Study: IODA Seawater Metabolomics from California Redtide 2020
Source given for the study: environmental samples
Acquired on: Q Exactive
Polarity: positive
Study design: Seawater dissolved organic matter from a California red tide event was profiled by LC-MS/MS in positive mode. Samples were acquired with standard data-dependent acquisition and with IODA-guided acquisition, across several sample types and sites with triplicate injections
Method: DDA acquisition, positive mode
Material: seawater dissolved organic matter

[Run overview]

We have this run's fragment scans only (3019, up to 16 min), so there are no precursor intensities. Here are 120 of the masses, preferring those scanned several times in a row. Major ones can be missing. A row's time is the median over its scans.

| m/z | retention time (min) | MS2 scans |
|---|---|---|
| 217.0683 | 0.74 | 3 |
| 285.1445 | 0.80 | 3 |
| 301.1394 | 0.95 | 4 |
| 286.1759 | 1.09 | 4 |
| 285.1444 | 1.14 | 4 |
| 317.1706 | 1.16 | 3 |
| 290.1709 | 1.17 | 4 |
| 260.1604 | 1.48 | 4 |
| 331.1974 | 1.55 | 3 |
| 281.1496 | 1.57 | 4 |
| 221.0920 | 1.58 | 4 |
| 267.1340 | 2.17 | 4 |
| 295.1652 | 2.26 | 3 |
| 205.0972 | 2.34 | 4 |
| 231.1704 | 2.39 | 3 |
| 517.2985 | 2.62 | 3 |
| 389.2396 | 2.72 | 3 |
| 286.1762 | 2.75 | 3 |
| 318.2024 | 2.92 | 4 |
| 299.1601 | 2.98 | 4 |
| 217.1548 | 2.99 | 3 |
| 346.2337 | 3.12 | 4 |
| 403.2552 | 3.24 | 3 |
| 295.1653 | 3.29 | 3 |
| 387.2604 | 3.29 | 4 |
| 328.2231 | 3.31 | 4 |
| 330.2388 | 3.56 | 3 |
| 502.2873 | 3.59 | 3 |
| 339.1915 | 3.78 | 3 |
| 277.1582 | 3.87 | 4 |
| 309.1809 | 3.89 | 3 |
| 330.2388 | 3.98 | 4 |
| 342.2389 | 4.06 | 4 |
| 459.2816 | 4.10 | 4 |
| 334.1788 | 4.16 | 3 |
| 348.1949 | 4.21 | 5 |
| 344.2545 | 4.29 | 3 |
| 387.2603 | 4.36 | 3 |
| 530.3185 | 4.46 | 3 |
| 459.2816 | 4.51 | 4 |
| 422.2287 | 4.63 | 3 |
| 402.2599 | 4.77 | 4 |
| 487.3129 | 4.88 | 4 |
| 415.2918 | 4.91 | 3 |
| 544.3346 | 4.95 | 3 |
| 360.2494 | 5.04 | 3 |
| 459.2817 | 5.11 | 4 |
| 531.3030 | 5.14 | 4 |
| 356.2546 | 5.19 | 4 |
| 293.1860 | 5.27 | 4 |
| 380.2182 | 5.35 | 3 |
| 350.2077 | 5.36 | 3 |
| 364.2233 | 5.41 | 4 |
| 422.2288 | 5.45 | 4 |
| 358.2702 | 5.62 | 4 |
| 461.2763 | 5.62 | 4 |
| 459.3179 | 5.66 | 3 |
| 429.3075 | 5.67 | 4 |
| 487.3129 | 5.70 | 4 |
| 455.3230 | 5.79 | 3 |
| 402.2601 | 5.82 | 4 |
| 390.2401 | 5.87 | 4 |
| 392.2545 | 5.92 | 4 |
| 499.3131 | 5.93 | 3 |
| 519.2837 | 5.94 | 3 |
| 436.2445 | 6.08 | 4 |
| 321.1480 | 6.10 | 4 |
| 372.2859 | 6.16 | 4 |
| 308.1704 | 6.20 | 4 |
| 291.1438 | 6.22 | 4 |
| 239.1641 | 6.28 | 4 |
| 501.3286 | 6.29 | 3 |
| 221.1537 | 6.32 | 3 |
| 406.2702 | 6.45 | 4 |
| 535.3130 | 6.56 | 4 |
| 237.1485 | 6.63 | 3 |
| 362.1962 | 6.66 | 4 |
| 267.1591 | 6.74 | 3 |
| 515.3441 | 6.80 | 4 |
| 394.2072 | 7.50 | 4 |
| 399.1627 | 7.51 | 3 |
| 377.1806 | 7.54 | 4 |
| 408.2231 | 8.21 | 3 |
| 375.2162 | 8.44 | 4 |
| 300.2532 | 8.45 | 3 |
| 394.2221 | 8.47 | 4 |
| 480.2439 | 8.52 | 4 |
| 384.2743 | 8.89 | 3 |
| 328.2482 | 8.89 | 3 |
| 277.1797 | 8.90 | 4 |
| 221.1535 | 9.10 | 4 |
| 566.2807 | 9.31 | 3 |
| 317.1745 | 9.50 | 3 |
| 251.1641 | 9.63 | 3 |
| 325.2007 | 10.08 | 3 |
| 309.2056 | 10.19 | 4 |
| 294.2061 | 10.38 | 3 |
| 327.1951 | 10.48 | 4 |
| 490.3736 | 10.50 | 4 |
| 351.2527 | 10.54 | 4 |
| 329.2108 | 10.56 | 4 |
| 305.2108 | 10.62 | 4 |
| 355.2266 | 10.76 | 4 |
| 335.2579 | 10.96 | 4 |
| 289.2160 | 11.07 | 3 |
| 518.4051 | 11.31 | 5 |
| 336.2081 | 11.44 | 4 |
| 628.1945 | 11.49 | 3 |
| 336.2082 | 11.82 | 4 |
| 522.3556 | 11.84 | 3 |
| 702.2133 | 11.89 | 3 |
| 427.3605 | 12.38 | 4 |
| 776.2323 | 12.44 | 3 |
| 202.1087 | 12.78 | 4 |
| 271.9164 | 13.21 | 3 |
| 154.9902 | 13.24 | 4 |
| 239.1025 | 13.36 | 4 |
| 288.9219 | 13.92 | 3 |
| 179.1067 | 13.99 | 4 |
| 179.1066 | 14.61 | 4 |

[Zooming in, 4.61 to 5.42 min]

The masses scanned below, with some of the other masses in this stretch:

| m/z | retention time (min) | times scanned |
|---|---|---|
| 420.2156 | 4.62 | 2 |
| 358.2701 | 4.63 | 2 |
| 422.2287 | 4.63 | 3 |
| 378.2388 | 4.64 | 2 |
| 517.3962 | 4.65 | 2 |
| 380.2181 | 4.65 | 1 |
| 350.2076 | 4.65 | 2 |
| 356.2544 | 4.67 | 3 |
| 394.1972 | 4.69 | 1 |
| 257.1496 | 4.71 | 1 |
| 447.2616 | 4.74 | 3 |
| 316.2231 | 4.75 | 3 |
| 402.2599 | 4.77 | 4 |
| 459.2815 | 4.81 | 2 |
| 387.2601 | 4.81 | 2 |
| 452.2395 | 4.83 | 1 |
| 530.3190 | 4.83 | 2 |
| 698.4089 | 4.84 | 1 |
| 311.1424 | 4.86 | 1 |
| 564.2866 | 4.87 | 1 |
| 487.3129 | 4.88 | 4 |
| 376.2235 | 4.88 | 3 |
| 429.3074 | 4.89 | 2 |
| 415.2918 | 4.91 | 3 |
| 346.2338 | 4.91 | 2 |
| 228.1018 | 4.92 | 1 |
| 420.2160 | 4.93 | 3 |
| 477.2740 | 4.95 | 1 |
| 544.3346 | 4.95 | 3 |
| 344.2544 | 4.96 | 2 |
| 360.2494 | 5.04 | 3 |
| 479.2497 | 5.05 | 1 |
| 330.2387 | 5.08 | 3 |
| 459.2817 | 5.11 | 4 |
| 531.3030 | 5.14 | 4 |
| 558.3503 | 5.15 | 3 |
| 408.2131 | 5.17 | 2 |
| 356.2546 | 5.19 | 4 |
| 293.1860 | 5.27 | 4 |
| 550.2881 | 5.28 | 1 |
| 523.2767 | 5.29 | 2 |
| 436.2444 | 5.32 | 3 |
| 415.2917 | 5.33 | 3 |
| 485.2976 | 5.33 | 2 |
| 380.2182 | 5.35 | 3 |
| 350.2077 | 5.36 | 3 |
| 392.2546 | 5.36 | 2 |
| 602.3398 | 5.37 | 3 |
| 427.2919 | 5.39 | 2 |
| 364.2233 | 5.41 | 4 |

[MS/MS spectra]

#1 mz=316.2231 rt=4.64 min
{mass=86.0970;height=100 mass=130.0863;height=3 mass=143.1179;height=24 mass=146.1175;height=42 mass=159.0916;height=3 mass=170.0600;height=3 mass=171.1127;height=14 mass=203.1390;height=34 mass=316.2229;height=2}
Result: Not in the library, but it fragments like H-Leu-Ile-OH (CCC(C)C(NC(=O)C(N)CC(C)C)C(=O)O) offset by +71.0371 = +C3H5NO. 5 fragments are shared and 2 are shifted. Formula C15H29N3O4, [M+H]+. The link is tentative.
Peaks: 86.0970: C5H12N+; 143.1179: C7H15N2O+; 146.1175: C7H16NO2+; 203.1390: C9H19N2O3+; 316.2229: C15H30N3O4+ (precursor)

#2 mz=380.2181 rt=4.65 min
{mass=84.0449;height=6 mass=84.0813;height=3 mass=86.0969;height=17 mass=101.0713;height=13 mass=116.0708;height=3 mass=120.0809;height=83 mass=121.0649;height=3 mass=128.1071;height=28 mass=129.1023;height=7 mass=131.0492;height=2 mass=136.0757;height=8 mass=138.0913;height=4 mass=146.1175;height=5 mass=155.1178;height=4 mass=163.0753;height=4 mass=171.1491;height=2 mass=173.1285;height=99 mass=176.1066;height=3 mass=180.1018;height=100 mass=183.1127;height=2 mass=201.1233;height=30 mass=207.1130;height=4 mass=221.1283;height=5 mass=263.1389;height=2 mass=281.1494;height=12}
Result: Ion C19H30N3O5+, likely [M+H]+ of C19H29N3O5; structure open. Likely class: Polypeptides.
Peaks: 84.0449: C4H6NO+; 86.0969: C5H12N+; 101.0713: C4H9N2O+; 120.0809: C8H10N+; 128.1071: C7H14NO+; 129.1023: C6H13N2O+; 136.0757: C8H10NO+; 146.1175: C7H16NO2+; 155.1178: C8H15N2O+; 163.0753: C10H11O2+; 173.1285: C8H17N2O2+; 180.1018: C10H14NO2+; 201.1233: C9H17N2O3+; 221.1283: C12H17N2O2+; 281.1494: C14H21N2O4+ loss of C5H9NO

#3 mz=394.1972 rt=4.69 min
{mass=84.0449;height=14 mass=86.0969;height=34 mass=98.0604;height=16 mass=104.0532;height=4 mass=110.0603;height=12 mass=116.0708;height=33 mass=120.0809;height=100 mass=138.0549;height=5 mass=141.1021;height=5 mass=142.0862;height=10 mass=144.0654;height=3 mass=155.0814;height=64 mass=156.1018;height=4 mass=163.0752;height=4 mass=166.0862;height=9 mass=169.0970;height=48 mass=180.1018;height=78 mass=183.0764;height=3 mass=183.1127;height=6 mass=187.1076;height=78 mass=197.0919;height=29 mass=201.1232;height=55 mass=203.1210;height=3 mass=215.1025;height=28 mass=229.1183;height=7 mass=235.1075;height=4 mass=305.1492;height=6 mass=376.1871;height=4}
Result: Ion C19H28N3O6+, likely [M+H]+ of C19H27N3O6; structure open.
Peaks: 84.0449: C4H6NO+; 86.0969: C5H12N+; 98.0604: C5H8NO+; 110.0603: C6H8NO+; 116.0708: C5H10NO2+; 120.0809: C8H10N+; 138.0549: C7H8NO2+; 141.1021: C7H13N2O+; 142.0862: C7H12NO2+; 155.0814: C7H11N2O2+; 166.0862: C9H12NO2+; 169.0970: C8H13N2O2+; 180.1018: C10H14NO2+; 183.1127: C9H15N2O2+; 187.1076: C8H15N2O3+; 197.0919: C9H13N2O3+; 201.1232: C9H17N2O3+; 215.1025: C9H15N2O4+; 229.1183: C10H17N2O4+; 305.1492: C16H21N2O4+ loss of C3H7NO2

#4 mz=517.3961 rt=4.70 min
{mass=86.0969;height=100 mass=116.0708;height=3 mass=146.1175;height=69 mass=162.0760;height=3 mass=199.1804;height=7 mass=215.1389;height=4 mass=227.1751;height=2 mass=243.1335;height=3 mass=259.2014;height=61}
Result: Ion formula C26H53N4O6+; adduct and structure open.
Peaks: 86.0969: C5H12N+; 146.1175: C7H16NO2+; 199.1804: C11H23N2O+; 259.2014: C13H27N2O3+

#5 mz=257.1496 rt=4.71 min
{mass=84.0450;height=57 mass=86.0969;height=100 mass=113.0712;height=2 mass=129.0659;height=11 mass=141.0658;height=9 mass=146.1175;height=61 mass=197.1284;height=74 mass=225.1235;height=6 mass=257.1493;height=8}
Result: Ion formula C12H21N2O4+; adduct and structure open.
Peaks: 84.0450: C4H6NO+; 86.0969: C5H12N+; 129.0659: C5H9N2O2+; 141.0658: C6H9N2O2+; 146.1175: C7H16NO2+; 197.1284: C10H17N2O2+ loss of C2H4O2; 225.1235: C11H17N2O3+ loss of CH4O; 257.1493: C12H21N2O4+ (precursor)

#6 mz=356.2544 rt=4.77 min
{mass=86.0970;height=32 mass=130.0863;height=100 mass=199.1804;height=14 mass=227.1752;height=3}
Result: Ion C18H34N3O4+, likely [M+H]+ of C18H33N3O4; structure open.
Possible structures for C18H33N3O4 [M+H]+ (probability): CCC(C)C(N)C(=O)NC(C(=O)N1CCCC1C(=O)OC)C(C)CC (in silico) (6%); CCC(C)C(NC(=O)C(N)CC(C)C)C(=O)N1CCCC1C(=O)OC (in silico) (5%); other (89%)
Peaks: 86.0970: C5H12N+; 130.0863: C6H12NO2+; 199.1804: C11H23N2O+

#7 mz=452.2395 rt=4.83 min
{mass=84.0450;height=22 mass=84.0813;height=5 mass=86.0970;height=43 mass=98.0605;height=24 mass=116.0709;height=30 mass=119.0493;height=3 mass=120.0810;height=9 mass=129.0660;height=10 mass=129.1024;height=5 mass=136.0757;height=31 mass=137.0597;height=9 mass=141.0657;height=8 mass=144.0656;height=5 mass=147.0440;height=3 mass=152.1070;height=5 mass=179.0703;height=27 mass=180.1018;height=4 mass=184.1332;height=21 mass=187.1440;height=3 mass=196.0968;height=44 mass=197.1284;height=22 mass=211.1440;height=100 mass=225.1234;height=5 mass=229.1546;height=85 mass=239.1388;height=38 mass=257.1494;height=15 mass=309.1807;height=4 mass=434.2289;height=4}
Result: Ion C22H34N3O7+, likely [M+H]+ of C22H33N3O7; structure open.
Peaks: 84.0450: C4H6NO+; 84.0813: C5H10N+; 86.0970: C5H12N+; 98.0605: C5H8NO+; 116.0709: C5H10NO2+; 120.0810: C8H10N+; 129.0660: C5H9N2O2+; 129.1024: C6H13N2O+; 136.0757: C8H10NO+; 137.0597: C8H9O2+; 141.0657: C6H9N2O2+; 144.0656: C6H10NO3+; 152.1070: C9H14NO+; 179.0703: C10H11O3+; 184.1332: C10H18NO2+; 196.0968: C10H14NO3+; 197.1284: C10H17N2O2+; 211.1440: C11H19N2O2+; 225.1234: C11H17N2O3+; 229.1546: C11H21N2O3+; 239.1388: C12H19N2O3+; 257.1494: C12H21N2O4+

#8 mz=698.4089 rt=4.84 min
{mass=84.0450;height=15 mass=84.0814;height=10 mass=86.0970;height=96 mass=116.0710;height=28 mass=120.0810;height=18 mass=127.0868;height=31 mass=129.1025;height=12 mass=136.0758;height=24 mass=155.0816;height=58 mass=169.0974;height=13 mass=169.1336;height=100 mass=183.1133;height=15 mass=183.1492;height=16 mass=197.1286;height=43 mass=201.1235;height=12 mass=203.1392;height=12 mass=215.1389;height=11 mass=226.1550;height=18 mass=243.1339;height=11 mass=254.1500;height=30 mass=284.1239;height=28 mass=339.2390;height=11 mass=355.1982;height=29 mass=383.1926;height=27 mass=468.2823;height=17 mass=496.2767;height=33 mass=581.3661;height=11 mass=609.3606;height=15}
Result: Low-mass fragments fit 169.1336 C9H17N2O+, 169.0974 C8H13N2O2+, 155.0816 C7H11N2O2+, 136.0758 C8H10NO+, 129.1025 C6H13N2O+, 127.0868 C6H11N2O+, 120.0810 C8H10N+, 116.0710 C5H10NO2+, 86.0970 C5H12N+, 84.0814 C5H10N+, 84.0450 C4H6NO+. Possible markers: 136.0758 (tyrosine immonium), 120.0810 (phenylalanine immonium), 86.0970 (leucine or isoleucine immonium).

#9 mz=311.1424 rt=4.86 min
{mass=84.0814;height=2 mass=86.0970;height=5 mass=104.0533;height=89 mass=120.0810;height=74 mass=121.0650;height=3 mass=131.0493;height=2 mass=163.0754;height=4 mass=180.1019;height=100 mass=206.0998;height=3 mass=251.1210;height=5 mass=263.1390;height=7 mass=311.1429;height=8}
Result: Ion C15H23N2O3S+, likely [M+H]+ of C15H22N2O3S; structure open. Likely class: Carboxylic acids and derivatives.
Possible structures for C15H22N2O3S [M+H]+ (probability): COC(=O)C(Cc1ccccc1)NC(=O)C(N)CCSC (in silico) (22%); other (78%)
Peaks: 86.0970: C5H12N+; 104.0533: C4H10NS+; 120.0810: C8H10N+; 163.0754: C10H11O2+; 180.1019: C10H14NO2+; 251.1210: C13H19N2OS+ loss of C2H4O2; 263.1390: C14H19N2O3+ loss of CH4S; 311.1429: C15H23N2O3S+ (precursor)

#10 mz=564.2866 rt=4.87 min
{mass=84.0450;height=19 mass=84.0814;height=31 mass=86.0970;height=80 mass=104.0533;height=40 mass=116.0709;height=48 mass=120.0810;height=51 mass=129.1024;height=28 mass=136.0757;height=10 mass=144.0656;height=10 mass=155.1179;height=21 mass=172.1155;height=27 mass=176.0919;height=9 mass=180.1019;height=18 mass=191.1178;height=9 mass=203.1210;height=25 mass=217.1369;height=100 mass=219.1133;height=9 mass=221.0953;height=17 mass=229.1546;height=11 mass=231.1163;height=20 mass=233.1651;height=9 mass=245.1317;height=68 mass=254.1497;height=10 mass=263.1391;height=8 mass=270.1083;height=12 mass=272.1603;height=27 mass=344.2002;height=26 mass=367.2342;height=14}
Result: Low-mass fragments fit 155.1179 C8H15N2O+, 144.0656 C6H10NO3+, 136.0757 C8H10NO+, 129.1024 C6H13N2O+, 120.0810 C8H10N+, 116.0709 C5H10NO2+, 86.0970 C5H12N+, 84.0814 C5H10N+, 84.0450 C4H6NO+. Possible markers: 120.0810 (phenylalanine immonium), 86.0970 (leucine or isoleucine immonium), 84.0814 (lysine or pipecolate immonium). Candidate ion formulas, none certain: C30H43N3NaO4S+, score 0.09.

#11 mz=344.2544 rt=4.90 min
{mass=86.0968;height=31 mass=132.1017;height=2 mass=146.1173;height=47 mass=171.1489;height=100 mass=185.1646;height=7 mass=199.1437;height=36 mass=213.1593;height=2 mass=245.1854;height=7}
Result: Ion C17H34N3O4+, likely [M+H]+ of C17H33N3O4; structure open. Likely class: Polypeptides.
Peaks: 86.0968: C5H12N+; 146.1173: C7H16NO2+; 171.1489: C9H19N2O+; 185.1646: C10H21N2O+; 199.1437: C10H19N2O2+; 245.1854: C12H25N2O3+ loss of C5H9NO

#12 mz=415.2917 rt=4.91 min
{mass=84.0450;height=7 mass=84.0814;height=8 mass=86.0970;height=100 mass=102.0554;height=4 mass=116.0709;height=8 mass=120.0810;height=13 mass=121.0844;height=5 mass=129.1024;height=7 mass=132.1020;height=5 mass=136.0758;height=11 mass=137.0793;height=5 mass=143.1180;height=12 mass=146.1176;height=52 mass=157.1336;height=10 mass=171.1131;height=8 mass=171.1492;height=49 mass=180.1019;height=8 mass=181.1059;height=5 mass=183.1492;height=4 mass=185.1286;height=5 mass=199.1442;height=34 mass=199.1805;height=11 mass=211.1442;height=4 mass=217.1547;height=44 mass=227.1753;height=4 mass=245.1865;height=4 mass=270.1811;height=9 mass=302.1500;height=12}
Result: Ion C20H39N4O5+, likely [M+H]+ of C20H38N4O5; structure open. This scan alone may not settle the call.
Peaks: 84.0450: C4H6NO+; 84.0814: C5H10N+; 86.0970: C5H12N+; 102.0554: C4H8NO2+; 116.0709: C5H10NO2+; 120.0810: C8H10N+; 129.1024: C6H13N2O+; 132.1020: C6H14NO2+; 136.0758: C8H10NO+; 143.1180: C7H15N2O+; 146.1176: C7H16NO2+; 157.1336: C8H17N2O+; 171.1131: C8H15N2O2+; 171.1492: C9H19N2O+; 180.1019: C10H14NO2+; 183.1492: C10H19N2O+; 185.1286: C9H17N2O2+; 199.1442: C10H19N2O2+; 199.1805: C11H23N2O+; 217.1547: C10H21N2O3+; 245.1865: C12H25N2O3+; 270.1811: C13H24N3O3+

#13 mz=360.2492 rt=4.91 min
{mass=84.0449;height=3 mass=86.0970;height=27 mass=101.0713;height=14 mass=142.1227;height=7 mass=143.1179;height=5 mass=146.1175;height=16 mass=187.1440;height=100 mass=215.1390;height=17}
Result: Ion C17H34N3O5+, likely [M+H]+ of C17H33N3O5; structure open. Likely class: Polypeptides.
Peaks: 86.0970: C5H12N+; 101.0713: C4H9N2O+; 142.1227: C8H16NO+; 143.1179: C7H15N2O+; 146.1175: C7H16NO2+; 187.1440: C9H19N2O2+; 215.1390: C10H19N2O3+

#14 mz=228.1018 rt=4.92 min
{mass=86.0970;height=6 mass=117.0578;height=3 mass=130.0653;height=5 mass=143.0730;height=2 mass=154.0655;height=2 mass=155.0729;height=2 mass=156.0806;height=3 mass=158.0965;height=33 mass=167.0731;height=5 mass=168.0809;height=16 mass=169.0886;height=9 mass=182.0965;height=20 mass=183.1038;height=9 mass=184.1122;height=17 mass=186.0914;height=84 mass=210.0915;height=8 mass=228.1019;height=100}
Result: Ion formula C14H14NO2+; adduct and structure open.
Peaks: 130.0653: C9H8N+ loss of C5H6O2; 158.0965: C11H12N+ loss of C3H2O2; 168.0809: C12H10N+ loss of C2H4O2; 169.0886: C12H11N+•; 182.0965: C13H12N+ loss of CH2O2; 183.1038: C13H13N+•; 184.1122: C13H14N+ loss of CO2; 186.0914: C12H12NO+ loss of C2H2O; 210.0915: C14H12NO+ loss of H2O; 228.1019: C14H14NO2+ (precursor)

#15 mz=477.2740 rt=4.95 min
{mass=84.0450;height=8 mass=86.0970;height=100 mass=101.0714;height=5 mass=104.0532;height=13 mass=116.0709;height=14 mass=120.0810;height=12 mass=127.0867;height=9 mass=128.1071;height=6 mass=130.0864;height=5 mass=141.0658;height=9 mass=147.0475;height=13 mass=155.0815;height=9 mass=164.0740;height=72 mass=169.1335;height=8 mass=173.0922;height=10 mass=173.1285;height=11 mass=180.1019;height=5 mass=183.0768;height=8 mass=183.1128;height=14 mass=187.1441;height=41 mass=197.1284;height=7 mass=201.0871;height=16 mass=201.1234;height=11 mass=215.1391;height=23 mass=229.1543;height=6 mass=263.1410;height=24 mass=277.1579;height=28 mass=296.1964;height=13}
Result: Ion C21H41N4O6S+, likely [M+H]+ of C21H40N4O6S; structure open.
Peaks: 84.0450: C4H6NO+; 86.0970: C5H12N+; 101.0714: C4H9N2O+; 104.0532: C4H10NS+; 116.0709: C5H10NO2+; 120.0810: C8H10N+; 127.0867: C6H11N2O+; 128.1071: C7H14NO+; 130.0864: C6H12NO2+; 141.0658: C6H9N2O2+; 147.0475: C6H11O2S+; 155.0815: C7H11N2O2+; 164.0740: C6H14NO2S+; 169.1335: C9H17N2O+; 173.0922: C7H13N2O3+; 173.1285: C8H17N2O2+; 180.1019: C10H14NO2+; 183.0768: C8H11N2O3+; 183.1128: C9H15N2O2+; 187.1441: C9H19N2O2+; 197.1284: C10H17N2O2+; 201.0871: C8H13N2O4+; 201.1234: C9H17N2O3+; 215.1391: C10H19N2O3+; 229.1543: C11H21N2O3+; 277.1579: C12H25N2O3S+; 296.1964: C15H26N3O3+

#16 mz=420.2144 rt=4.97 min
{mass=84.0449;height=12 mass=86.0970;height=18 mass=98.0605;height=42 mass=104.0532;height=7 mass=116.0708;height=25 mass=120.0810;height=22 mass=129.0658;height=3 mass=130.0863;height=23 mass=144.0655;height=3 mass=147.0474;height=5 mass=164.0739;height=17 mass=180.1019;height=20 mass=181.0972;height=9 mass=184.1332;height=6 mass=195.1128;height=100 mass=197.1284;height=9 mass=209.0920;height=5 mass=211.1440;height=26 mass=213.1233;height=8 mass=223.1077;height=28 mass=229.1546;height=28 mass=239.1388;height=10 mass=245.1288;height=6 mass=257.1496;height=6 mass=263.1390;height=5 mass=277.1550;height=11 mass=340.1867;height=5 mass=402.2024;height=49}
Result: Ion C18H34N3O6S+, likely [M+H]+ of C18H33N3O6S; structure open.
Peaks: 84.0449: C4H6NO+; 86.0970: C5H12N+; 98.0605: C5H8NO+; 104.0532: C4H10NS+; 116.0708: C5H10NO2+; 120.0810: C8H10N+; 130.0863: C6H12NO2+; 147.0474: C6H11O2S+; 164.0739: C6H14NO2S+; 180.1019: C10H14NO2+; 181.0972: C9H13N2O2+; 184.1332: C10H18NO2+; 195.1128: C10H15N2O2+; 197.1284: C10H17N2O2+; 209.0920: C10H13N2O3+; 211.1440: C11H19N2O2+; 213.1233: C10H17N2O3+; 223.1077: C11H15N2O3+; 229.1546: C11H21N2O3+; 239.1388: C12H19N2O3+; 257.1496: C12H21N2O4+; 277.1550: C15H21N2O3+; 340.1867: C16H26N3O5+

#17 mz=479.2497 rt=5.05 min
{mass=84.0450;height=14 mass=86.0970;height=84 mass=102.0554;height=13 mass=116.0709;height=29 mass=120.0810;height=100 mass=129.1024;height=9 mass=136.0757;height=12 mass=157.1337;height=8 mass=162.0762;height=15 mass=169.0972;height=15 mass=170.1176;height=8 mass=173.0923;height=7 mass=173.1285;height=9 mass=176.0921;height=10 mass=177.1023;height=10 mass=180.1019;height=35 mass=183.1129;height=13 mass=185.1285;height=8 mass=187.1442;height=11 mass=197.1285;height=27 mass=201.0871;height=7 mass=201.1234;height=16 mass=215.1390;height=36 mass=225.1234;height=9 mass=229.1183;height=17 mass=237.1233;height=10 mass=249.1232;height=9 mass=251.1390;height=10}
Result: Ion C23H35N4O7+, likely [M+H]+ of C23H34N4O7; structure open.
Peaks: 84.0450: C4H6NO+; 86.0970: C5H12N+; 102.0554: C4H8NO2+; 116.0709: C5H10NO2+; 120.0810: C8H10N+; 129.1024: C6H13N2O+; 136.0757: C8H10NO+; 157.1337: C8H17N2O+; 162.0762: C6H12NO4+; 169.0972: C8H13N2O2+; 170.1176: C9H16NO2+; 173.0923: C7H13N2O3+; 173.1285: C8H17N2O2+; 176.0921: C7H14NO4+; 177.1023: C10H13N2O+; 180.1019: C10H14NO2+; 183.1129: C9H15N2O2+; 185.1285: C9H17N2O2+; 187.1442: C9H19N2O2+; 197.1285: C10H17N2O2+; 201.0871: C8H13N2O4+; 201.1234: C9H17N2O3+; 215.1390: C10H19N2O3+; 225.1234: C11H17N2O3+; 229.1183: C10H17N2O4+; 237.1233: C12H17N2O3+; 249.1232: C13H17N2O3+; 251.1390: C13H19N2O3+

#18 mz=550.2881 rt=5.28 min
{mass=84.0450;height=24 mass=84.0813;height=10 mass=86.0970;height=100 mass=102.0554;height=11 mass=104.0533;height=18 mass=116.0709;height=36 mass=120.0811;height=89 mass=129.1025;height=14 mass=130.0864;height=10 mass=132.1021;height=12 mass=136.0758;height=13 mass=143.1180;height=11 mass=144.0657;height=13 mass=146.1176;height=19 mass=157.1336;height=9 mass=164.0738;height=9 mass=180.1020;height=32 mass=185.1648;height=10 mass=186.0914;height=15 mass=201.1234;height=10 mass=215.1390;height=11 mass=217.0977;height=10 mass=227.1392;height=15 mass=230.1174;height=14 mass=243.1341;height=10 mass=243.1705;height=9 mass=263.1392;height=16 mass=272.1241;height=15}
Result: Low-mass fragments fit 157.1336 C8H17N2O+, 146.1176 C7H16NO2+, 144.0657 C6H10NO3+, 143.1180 C7H15N2O+, 136.0758 C8H10NO+, 132.1021 C6H14NO2+, 130.0864 C6H12NO2+, 129.1025 C6H13N2O+, 120.0811 C8H10N+, 116.0709 C5H10NO2+, 102.0554 C4H8NO2+, 86.0970 C5H12N+, 84.0813 C5H10N+, 84.0450 C4H6NO+. Possible markers: 120.0811 (phenylalanine immonium), 86.0970 (leucine or isoleucine immonium), 84.0450 (glutamate or glutamine fragment).

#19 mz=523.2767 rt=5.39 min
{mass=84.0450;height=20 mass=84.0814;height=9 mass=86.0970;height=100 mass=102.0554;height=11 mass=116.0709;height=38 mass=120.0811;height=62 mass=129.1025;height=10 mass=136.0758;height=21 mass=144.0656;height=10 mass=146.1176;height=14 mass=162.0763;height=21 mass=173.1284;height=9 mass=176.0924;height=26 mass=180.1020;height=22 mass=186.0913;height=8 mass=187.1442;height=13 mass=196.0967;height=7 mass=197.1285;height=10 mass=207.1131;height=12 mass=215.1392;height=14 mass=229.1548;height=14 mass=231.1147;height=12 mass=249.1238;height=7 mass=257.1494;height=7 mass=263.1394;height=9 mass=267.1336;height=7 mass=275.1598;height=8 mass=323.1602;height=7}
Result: Low-mass fragments fit 173.1284 C8H17N2O2+, 162.0763 C6H12NO4+, 146.1176 C7H16NO2+, 144.0656 C6H10NO3+, 136.0758 C8H10NO+, 129.1025 C6H13N2O+, 120.0811 C8H10N+, 116.0709 C5H10NO2+, 102.0554 C4H8NO2+, 86.0970 C5H12N+, 84.0814 C5H10N+, 84.0450 C4H6NO+. Possible markers: 136.0758 (tyrosine immonium), 120.0811 (phenylalanine immonium), 86.0970 (leucine or isoleucine immonium).

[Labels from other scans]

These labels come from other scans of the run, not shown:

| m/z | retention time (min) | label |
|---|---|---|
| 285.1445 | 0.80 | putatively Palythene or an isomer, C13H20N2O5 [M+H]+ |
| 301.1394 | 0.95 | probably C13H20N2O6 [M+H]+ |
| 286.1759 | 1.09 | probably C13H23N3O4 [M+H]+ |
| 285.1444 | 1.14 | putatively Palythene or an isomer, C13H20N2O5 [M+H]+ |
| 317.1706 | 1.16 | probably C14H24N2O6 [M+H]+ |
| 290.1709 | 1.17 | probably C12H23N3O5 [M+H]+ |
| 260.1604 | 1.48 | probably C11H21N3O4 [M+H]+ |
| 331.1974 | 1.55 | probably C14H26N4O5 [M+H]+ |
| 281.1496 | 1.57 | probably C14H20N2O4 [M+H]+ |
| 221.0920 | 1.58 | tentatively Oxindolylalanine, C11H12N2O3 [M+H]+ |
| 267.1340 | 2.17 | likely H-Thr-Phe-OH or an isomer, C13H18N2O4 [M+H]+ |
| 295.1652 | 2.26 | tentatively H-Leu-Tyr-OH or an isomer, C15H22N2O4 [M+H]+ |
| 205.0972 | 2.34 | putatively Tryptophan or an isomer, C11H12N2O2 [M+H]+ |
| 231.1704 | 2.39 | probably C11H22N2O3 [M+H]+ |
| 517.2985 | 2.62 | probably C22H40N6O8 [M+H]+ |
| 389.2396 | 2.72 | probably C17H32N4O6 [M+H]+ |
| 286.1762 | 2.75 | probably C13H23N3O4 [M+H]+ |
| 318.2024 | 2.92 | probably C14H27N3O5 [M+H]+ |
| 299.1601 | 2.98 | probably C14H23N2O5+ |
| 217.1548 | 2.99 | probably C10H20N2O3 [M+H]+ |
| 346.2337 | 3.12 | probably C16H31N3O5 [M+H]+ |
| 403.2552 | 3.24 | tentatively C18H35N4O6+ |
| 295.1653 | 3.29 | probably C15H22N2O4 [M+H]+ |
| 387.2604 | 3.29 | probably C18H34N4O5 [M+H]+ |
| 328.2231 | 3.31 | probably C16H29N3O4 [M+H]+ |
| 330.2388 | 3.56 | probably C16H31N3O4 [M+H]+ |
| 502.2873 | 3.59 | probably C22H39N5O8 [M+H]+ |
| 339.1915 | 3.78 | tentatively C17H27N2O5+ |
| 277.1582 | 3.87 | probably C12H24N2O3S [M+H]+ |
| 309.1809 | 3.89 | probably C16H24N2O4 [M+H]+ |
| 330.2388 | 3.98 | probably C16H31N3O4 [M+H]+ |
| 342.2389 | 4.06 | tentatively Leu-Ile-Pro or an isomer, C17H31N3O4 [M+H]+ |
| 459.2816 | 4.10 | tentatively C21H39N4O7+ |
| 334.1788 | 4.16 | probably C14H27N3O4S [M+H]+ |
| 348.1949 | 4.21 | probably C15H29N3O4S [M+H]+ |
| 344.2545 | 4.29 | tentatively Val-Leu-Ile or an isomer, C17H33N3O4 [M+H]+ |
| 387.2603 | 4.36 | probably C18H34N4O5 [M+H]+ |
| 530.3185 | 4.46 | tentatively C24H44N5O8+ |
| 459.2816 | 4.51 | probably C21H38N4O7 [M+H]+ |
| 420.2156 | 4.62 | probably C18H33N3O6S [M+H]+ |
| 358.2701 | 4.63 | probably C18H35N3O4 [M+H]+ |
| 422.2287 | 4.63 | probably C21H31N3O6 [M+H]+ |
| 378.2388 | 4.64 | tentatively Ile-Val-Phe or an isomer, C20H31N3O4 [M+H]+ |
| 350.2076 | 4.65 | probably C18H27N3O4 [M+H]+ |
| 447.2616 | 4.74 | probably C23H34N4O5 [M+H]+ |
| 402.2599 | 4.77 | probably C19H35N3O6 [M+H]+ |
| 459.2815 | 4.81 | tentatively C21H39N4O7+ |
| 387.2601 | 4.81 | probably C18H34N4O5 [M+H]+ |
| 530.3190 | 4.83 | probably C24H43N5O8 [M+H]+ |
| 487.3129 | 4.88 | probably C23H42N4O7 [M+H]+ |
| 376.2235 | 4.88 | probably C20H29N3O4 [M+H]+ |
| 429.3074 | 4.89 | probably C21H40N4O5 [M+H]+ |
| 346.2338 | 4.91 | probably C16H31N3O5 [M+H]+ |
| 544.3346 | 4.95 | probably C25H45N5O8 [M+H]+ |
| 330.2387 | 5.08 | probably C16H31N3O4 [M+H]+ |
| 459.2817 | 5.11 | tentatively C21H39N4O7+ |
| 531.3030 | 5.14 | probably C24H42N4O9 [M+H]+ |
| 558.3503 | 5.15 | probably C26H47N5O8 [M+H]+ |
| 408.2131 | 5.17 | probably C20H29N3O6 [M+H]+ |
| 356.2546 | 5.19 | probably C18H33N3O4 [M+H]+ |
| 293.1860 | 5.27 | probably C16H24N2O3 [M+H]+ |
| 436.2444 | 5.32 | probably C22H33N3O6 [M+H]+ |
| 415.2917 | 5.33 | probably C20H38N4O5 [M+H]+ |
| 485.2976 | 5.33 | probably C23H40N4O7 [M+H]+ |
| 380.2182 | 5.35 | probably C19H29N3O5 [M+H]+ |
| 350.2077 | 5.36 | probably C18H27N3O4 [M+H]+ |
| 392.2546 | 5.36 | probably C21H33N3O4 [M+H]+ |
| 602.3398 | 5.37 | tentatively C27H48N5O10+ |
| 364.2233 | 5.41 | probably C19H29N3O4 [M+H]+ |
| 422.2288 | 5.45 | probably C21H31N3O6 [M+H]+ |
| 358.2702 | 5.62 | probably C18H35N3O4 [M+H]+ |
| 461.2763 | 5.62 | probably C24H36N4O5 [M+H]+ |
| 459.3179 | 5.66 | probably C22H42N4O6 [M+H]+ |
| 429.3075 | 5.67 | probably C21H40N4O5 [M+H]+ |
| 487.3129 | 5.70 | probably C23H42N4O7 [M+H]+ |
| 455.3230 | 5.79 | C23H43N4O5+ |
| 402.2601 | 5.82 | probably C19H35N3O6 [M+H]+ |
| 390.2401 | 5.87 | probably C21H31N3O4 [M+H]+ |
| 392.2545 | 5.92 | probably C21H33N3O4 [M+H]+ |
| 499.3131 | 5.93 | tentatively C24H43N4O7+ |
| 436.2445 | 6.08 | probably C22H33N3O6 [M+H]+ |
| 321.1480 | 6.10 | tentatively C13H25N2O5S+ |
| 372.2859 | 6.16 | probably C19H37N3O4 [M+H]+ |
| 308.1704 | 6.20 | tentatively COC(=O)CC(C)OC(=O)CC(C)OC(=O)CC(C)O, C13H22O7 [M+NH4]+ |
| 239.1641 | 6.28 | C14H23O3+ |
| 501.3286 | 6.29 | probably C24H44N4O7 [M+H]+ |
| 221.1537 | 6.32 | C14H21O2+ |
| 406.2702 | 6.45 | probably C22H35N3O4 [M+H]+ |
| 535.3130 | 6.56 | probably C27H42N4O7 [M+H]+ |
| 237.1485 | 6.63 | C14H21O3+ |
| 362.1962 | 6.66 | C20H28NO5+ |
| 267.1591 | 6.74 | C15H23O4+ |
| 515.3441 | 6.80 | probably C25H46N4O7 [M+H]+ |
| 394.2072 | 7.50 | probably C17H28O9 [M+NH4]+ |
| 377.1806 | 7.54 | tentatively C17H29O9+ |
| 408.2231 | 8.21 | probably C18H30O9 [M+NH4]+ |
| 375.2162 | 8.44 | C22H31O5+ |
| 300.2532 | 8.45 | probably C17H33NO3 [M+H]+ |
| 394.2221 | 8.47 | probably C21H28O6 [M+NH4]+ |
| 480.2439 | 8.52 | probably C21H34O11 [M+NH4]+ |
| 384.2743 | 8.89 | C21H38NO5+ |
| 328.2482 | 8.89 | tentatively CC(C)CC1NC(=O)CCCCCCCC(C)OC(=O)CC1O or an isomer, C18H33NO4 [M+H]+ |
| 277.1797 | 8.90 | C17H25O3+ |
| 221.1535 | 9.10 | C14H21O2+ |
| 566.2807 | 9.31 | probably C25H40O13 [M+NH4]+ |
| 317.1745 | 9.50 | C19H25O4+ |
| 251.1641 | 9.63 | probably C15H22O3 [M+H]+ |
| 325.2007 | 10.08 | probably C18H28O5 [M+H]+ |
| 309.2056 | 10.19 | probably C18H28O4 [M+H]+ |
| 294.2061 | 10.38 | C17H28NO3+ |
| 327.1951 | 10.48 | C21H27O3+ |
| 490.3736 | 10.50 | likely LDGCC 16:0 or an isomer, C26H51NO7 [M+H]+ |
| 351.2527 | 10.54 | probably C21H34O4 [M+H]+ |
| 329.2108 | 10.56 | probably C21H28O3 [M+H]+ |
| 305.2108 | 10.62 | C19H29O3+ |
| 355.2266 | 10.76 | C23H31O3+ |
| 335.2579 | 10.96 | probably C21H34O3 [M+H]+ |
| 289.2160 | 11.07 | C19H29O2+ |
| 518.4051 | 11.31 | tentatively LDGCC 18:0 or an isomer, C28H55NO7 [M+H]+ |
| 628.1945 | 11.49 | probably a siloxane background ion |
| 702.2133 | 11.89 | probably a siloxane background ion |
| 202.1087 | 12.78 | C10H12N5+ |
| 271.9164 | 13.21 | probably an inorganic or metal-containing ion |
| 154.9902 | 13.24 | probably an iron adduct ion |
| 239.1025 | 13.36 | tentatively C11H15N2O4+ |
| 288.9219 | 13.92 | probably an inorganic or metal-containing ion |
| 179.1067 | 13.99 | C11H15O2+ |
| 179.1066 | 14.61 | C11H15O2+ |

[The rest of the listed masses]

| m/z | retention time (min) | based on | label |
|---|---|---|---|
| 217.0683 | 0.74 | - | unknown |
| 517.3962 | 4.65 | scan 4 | C26H53N4O6+ |
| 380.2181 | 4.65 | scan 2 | probably C19H29N3O5 [M+H]+ |
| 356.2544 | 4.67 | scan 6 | probably C18H33N3O4 [M+H]+ |
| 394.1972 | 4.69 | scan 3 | probably C19H27N3O6 [M+H]+ |
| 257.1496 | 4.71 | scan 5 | C12H21N2O4+ |
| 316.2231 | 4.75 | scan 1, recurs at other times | probably C15H29N3O4 [M+H]+ (perhaps background, or a peak's tail) |
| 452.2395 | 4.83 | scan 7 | probably C22H33N3O7 [M+H]+ |
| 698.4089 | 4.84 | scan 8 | unknown |
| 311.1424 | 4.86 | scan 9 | probably C15H22N2O3S [M+H]+ |
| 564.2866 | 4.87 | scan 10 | unknown |
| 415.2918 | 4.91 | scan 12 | probably C20H38N4O5 [M+H]+ |
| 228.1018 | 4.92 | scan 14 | C14H14NO2+ |
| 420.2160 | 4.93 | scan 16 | probably C18H33N3O6S [M+H]+ |
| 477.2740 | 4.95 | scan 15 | probably C21H40N4O6S [M+H]+ |
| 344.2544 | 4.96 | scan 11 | probably C17H33N3O4 [M+H]+ |
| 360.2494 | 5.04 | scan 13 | probably C17H33N3O5 [M+H]+ |
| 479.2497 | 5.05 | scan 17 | probably C23H34N4O7 [M+H]+ |
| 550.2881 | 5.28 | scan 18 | unknown |
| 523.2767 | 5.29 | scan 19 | unknown |
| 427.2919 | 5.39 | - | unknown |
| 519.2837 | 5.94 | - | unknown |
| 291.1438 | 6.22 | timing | probably [M+H]+ of the molecule that gives 308.1704 (tentatively COC(=O)CC(C)OC(=O)CC(C)OC(=O)CC(C)O) |
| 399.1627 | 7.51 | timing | probably [M+Na]+ of the molecule that gives 394.2072 (C17H28O9) |
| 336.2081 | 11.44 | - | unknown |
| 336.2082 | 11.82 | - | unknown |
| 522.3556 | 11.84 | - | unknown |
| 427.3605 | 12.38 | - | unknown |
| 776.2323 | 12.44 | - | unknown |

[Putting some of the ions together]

- At 6.20 min, 2 masses probably come from one molecule, tentatively COC(=O)CC(C)OC(=O)CC(C)OC(=O)CC(C)O (C13H22O7): 308.1704 [M+NH4]+ and 291.1438 [M+H]+.
- At 7.50 min, 2 masses probably come from one molecule, C17H28O9: 394.2072 [M+NH4]+ and 399.1627 [M+Na]+.